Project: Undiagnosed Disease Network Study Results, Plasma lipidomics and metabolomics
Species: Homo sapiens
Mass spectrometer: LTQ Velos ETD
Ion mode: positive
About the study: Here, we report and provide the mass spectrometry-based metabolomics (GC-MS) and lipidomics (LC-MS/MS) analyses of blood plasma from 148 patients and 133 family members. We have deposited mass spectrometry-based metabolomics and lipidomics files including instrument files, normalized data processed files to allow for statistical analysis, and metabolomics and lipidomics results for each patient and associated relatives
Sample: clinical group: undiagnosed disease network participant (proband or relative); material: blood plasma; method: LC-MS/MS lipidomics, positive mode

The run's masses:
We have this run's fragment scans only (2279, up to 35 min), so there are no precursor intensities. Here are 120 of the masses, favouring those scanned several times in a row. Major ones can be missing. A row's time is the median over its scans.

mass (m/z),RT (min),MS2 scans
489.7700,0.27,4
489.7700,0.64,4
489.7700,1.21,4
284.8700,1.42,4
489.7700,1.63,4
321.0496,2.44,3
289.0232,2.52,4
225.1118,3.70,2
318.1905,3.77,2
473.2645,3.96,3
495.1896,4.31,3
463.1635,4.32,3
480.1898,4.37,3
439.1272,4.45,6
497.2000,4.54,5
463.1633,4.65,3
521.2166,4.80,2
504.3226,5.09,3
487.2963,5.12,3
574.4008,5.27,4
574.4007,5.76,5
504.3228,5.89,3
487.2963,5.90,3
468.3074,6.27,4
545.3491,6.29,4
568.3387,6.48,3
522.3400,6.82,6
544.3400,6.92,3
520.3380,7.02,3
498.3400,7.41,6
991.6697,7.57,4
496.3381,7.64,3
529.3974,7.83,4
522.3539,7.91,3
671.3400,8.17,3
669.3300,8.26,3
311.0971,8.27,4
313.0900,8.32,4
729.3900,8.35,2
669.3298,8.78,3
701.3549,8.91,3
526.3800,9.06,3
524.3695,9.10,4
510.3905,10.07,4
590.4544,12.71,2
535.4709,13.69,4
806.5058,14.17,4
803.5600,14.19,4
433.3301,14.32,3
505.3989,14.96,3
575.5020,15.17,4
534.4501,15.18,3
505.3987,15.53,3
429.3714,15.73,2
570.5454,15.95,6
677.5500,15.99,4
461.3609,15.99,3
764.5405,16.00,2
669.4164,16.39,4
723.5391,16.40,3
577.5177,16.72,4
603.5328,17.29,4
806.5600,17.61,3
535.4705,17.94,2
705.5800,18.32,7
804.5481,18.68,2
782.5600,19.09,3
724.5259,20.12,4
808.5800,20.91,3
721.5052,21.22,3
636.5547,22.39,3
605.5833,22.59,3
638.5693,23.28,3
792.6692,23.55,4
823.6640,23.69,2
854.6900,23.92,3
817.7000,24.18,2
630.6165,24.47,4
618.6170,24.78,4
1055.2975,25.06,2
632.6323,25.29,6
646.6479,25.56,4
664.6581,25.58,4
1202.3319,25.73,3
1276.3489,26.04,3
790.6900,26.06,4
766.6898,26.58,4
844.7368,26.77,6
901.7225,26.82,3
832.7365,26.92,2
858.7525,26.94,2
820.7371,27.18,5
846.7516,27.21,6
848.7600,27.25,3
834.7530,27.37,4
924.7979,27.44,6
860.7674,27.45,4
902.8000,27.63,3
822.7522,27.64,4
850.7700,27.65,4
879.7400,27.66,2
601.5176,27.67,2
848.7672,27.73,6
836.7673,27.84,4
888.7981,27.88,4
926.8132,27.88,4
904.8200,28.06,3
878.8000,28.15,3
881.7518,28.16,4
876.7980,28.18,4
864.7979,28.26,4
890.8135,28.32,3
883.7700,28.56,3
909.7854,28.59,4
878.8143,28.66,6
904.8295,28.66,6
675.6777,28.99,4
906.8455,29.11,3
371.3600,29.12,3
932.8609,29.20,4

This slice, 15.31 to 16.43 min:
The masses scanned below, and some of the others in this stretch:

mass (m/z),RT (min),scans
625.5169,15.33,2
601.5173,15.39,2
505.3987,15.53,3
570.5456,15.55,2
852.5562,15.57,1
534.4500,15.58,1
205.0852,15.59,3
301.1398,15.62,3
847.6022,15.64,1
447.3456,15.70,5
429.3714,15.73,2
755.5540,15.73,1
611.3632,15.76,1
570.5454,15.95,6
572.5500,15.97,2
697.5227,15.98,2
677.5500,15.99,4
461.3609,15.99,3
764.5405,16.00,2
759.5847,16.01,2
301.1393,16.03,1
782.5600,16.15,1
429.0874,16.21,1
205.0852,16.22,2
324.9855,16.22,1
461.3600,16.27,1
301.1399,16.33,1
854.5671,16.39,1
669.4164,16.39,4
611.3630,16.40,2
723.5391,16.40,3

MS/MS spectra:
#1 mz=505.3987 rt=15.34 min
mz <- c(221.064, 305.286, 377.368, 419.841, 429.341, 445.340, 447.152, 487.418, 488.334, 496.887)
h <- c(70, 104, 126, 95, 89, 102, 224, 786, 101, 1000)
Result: Ion formula probably C30H53N2O4+. This scan alone may not settle the call. Some main peaks are unassigned, so the spectrum may be mixed.

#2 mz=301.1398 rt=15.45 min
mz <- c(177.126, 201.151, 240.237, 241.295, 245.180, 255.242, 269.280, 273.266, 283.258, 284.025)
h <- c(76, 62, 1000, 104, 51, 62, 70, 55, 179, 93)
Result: Ion formula probably C16H22NaO4+. Another ion of the same compound would help confirm this.

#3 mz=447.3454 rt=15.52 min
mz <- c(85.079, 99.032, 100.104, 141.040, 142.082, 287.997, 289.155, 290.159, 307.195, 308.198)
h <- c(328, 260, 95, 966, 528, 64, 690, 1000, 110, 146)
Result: Composition C28H47O4+; not identified further. This scan alone may not settle the call. Some main peaks are unassigned, so the spectrum may be mixed.

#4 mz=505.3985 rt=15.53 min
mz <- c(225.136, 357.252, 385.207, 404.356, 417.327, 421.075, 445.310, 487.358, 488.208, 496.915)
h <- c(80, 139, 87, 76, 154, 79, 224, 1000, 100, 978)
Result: Ion formula probably C30H53N2O4+. This scan alone may not settle the call. Some main peaks are unassigned, so the spectrum may be mixed.

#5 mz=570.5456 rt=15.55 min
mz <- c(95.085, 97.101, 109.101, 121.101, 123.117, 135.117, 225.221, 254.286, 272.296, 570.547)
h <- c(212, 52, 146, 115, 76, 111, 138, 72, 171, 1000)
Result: Fragments with one fitting formula: 135.117 C10H15+, 123.117 C9H15+, 121.101 C9H13+, 109.101 C8H13+, 97.101 C7H13+, 95.085 C7H11+.

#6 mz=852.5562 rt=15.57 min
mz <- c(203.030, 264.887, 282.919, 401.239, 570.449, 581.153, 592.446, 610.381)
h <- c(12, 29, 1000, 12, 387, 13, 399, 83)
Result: Ion formula probably C43H83NO13P+. Another ion of the same compound would help confirm this. Some main peaks are unassigned, so the spectrum may be mixed.

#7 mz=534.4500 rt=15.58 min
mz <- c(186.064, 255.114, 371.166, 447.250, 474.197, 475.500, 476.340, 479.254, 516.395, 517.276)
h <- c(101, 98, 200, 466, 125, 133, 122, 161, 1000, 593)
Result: Ion formula probably C33H60NO4+. This scan alone may not settle the call. Some main peaks are unassigned, so the spectrum may be mixed.

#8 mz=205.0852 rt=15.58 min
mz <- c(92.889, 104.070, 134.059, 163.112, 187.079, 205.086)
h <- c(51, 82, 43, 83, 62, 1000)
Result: Ion formula probably C12H13O3+. This scan alone may not settle the call.

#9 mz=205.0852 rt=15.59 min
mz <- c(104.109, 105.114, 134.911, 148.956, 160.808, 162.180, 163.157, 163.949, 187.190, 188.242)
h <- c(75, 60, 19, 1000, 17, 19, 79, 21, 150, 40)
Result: Ion formula probably C12H13O3+. This scan alone may not settle the call. Some main peaks are unassigned, so the spectrum may be mixed.

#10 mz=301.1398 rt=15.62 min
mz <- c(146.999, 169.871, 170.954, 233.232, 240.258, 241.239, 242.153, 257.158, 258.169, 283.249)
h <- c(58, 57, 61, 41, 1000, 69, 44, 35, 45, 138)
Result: Ion formula probably C16H22NaO4+. This scan alone may not settle the call.

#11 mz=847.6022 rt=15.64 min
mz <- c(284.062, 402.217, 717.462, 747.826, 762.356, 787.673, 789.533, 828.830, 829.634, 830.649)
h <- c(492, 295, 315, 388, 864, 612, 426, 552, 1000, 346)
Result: Ion formula probably C48H83N2O10+. This scan alone may not settle the call. Some main peaks are unassigned, so the spectrum may be mixed.

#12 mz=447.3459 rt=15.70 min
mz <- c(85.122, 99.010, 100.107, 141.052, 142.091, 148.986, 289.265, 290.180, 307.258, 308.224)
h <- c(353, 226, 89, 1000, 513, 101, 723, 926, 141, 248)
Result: Ion formula probably C28H47O4+. This scan alone may not settle the call. Some main peaks are unassigned, so the spectrum may be mixed.

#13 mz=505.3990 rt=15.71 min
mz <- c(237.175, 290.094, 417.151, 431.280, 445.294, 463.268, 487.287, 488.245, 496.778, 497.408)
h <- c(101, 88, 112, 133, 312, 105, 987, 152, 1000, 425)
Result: Ion formula probably C30H53N2O4+. This scan alone may not settle the call. Some main peaks are unassigned, so the spectrum may be mixed.

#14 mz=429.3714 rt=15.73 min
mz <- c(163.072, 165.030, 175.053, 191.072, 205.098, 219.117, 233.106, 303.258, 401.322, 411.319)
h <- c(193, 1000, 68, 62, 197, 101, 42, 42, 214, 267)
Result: Composition C29H49O2+; not identified further. This scan alone may not settle the call. Some main peaks are unassigned, so the spectrum may be mixed.

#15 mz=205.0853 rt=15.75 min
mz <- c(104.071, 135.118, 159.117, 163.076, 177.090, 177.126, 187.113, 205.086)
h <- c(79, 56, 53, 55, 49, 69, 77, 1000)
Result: Ion formula probably C12H13O3+. This scan alone may not settle the call.

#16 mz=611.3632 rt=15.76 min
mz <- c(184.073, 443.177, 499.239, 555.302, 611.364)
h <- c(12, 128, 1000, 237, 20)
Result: Ion formula probably C40H52O3P+. Likely class: Benzene and substituted derivatives.
Assigned peaks: 443.177 = C28H28O3P+; 499.239 = C32H36O3P+; 555.302 = C36H44O3P+ loss of C4H8; 611.364 = precursor
Ranked candidates for C40H51O3P [M+H]+: CC(C)(C)c1ccc(OP(Oc2ccc(-c3ccccc3)cc2)Oc2ccc(C(C)(C)C)cc2C(C)(C)C)c(C(C)(C)C)c1 (in silico), p=10%; not listed, p=90%

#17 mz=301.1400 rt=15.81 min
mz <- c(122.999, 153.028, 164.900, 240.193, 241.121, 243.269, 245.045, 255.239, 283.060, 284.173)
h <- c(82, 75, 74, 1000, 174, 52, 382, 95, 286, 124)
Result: Ion formula probably C16H22NaO4+. This scan alone may not settle the call.

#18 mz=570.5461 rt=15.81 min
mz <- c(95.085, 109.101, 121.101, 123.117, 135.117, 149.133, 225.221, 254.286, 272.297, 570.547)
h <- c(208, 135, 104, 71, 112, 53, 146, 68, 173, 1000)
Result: Fragments with one fitting formula: 149.133 C11H17+, 135.117 C10H15+, 123.117 C9H15+, 121.101 C9H13+, 109.101 C8H13+, 95.085 C7H11+.

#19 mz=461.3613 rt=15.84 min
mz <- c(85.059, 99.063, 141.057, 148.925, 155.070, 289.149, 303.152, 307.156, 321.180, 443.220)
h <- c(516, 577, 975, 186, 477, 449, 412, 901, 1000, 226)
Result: Composition C29H49O4+; not identified further. This scan alone may not settle the call. Some main peaks are unassigned, so the spectrum may be mixed.

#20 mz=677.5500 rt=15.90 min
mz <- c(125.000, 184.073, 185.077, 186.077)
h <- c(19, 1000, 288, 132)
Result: Likely inorganic or metal-containing ion. This scan alone may not settle the call.

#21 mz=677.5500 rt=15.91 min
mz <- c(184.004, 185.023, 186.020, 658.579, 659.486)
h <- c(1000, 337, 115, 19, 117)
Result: Likely inorganic or metal-containing ion. This scan alone may not settle the call.

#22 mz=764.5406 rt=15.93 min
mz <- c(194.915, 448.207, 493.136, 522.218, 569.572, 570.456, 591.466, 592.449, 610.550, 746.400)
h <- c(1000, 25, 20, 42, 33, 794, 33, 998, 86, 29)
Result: Ion formula probably C40H79NO10P+. This scan alone may not settle the call.

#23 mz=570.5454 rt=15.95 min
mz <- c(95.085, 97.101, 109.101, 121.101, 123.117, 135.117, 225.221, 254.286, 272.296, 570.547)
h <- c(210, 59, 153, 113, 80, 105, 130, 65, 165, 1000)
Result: Fragments with one fitting formula: 135.117 C10H15+, 123.117 C9H15+, 121.101 C9H13+, 109.101 C8H13+, 97.101 C7H13+, 95.085 C7H11+.

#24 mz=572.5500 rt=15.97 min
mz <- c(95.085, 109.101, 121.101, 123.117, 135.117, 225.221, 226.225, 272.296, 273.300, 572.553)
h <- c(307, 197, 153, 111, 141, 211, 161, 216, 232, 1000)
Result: Fragments with one fitting formula: 135.117 C10H15+, 123.117 C9H15+, 121.101 C9H13+, 109.101 C8H13+, 95.085 C7H11+.

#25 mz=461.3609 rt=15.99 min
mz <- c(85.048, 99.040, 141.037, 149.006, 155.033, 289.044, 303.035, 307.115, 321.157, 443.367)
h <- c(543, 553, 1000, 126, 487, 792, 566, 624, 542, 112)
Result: Ion formula probably C29H49O4+. This scan alone may not settle the call. Some main peaks are unassigned, so the spectrum may be mixed.

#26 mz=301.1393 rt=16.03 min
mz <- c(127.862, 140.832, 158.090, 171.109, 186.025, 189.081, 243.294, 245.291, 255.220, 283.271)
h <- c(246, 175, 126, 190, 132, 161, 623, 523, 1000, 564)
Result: Ion formula probably C16H22NaO4+. Another ion of the same compound would help confirm this.

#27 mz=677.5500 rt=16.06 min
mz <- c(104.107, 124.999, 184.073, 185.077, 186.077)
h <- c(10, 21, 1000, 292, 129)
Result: Likely inorganic or metal-containing ion. This scan alone may not settle the call.

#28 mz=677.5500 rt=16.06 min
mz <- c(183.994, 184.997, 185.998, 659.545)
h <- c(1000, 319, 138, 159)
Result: Likely inorganic or metal-containing ion. This scan alone may not settle the call.

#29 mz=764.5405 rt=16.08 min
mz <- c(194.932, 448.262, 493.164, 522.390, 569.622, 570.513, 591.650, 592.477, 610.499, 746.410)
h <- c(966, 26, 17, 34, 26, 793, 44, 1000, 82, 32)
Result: Ion formula probably C40H79NO10P+. Likely class: Glycerophospholipids. This scan alone may not settle the call.
Assigned peaks: 194.932 = C3O8P+

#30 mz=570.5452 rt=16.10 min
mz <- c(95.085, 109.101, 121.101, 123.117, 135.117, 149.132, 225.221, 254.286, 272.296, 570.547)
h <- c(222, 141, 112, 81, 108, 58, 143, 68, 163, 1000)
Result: Fragments with one fitting formula: 149.132 C11H17+, 135.117 C10H15+, 123.117 C9H15+, 121.101 C9H13+, 109.101 C8H13+, 95.085 C7H11+.

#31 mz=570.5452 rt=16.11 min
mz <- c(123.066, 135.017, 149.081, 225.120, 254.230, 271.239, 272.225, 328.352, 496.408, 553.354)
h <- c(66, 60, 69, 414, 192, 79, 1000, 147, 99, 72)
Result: Fragments with one fitting formula: 149.081 C6H13O4+, 123.066 C5H7N4+.

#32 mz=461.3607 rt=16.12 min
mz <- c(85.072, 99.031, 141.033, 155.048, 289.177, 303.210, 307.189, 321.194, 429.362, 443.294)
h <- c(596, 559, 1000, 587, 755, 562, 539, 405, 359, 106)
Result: Ion formula probably C29H49O4+. This scan alone may not settle the call.

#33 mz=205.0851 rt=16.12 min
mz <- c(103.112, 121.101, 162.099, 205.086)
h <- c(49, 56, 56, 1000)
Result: Ion formula probably C12H13O3+. This scan alone may not settle the call.

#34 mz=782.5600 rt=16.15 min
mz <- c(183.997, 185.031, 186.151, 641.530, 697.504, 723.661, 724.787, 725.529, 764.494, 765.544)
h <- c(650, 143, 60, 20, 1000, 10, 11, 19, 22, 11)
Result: Ion formula probably C44H79NO8P+. What was isolated is the M+2 isotope of that ion.

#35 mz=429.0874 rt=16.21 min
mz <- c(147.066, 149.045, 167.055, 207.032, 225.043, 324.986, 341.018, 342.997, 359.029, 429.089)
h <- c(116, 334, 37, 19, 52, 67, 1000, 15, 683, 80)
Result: Likely siloxane background ion.

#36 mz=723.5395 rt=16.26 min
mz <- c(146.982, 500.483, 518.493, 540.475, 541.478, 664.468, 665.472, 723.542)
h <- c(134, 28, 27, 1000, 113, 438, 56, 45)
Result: A weak lead: SM 34:2;O2, C39H77N2O6P, [M+Na]+.
Assigned peaks: 146.982 = C2H5NaO4P+; 664.468 = C36H68NNaO6P+ loss of C3H9N; 723.542 = precursor

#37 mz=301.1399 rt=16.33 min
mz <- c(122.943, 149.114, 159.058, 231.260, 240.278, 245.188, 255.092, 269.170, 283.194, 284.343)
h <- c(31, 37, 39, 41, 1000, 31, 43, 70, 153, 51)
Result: Composition C16H22NaO4+; not identified further. Another ion of the same compound would help confirm this.

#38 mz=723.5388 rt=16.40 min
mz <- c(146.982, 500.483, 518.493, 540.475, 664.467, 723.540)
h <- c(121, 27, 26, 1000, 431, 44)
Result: A weak lead: SM 34:2;O2, C39H77N2O6P, [M+Na]+.
Assigned peaks: 146.982 = C2H5NaO4P+; 540.475 = C34H63NNaO2+; 664.467 = C36H68NNaO6P+ loss of C3H9N; 723.540 = precursor

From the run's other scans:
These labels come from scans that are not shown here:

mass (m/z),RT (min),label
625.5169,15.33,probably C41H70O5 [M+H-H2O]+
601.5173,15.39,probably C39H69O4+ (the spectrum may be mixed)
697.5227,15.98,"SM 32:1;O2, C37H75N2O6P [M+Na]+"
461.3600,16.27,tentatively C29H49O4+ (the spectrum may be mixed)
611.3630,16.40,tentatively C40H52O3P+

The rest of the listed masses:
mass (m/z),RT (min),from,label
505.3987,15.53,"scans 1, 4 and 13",tentatively C30H53N2O4+ (the spectrum may be mixed)
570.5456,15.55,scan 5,unknown
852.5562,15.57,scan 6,tentatively C43H83NO13P+ (the spectrum may be mixed)
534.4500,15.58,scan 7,tentatively C33H60NO4+ (the spectrum may be mixed)
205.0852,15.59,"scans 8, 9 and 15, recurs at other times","tentatively C12H13O3+ (perhaps background, or a peak's tail)"
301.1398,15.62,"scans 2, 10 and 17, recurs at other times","tentatively C16H22NaO4+ (perhaps background, or a peak's tail)"
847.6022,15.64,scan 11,tentatively C48H83N2O10+ (the spectrum may be mixed)
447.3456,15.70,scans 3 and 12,probably C28H47O4+ (the spectrum may be mixed)
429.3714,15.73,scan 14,probably C29H49O2+ (the spectrum may be mixed)
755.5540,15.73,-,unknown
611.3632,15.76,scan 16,tentatively C40H52O3P+
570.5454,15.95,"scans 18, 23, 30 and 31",unknown
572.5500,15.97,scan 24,unknown
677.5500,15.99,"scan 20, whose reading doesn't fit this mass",unknown
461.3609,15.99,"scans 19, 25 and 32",probably C29H49O4+ (the spectrum may be mixed)
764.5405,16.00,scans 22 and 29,tentatively C40H79NO10P+
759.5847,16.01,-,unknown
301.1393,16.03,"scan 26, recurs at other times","tentatively C16H22NaO4+ (perhaps background, or a peak's tail)"
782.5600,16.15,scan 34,perhaps an isotope peak of C44H79NO8P+
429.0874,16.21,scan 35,probably a siloxane background ion
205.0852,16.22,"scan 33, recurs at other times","tentatively C12H13O3+ (perhaps background, or a peak's tail)"
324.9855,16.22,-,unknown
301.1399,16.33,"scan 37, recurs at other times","probably C16H22NaO4+ (perhaps background, or a peak's tail)"
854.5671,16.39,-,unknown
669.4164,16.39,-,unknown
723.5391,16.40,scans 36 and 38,"tentatively SM 34:2;O2, C39H77N2O6P [M+Na]+"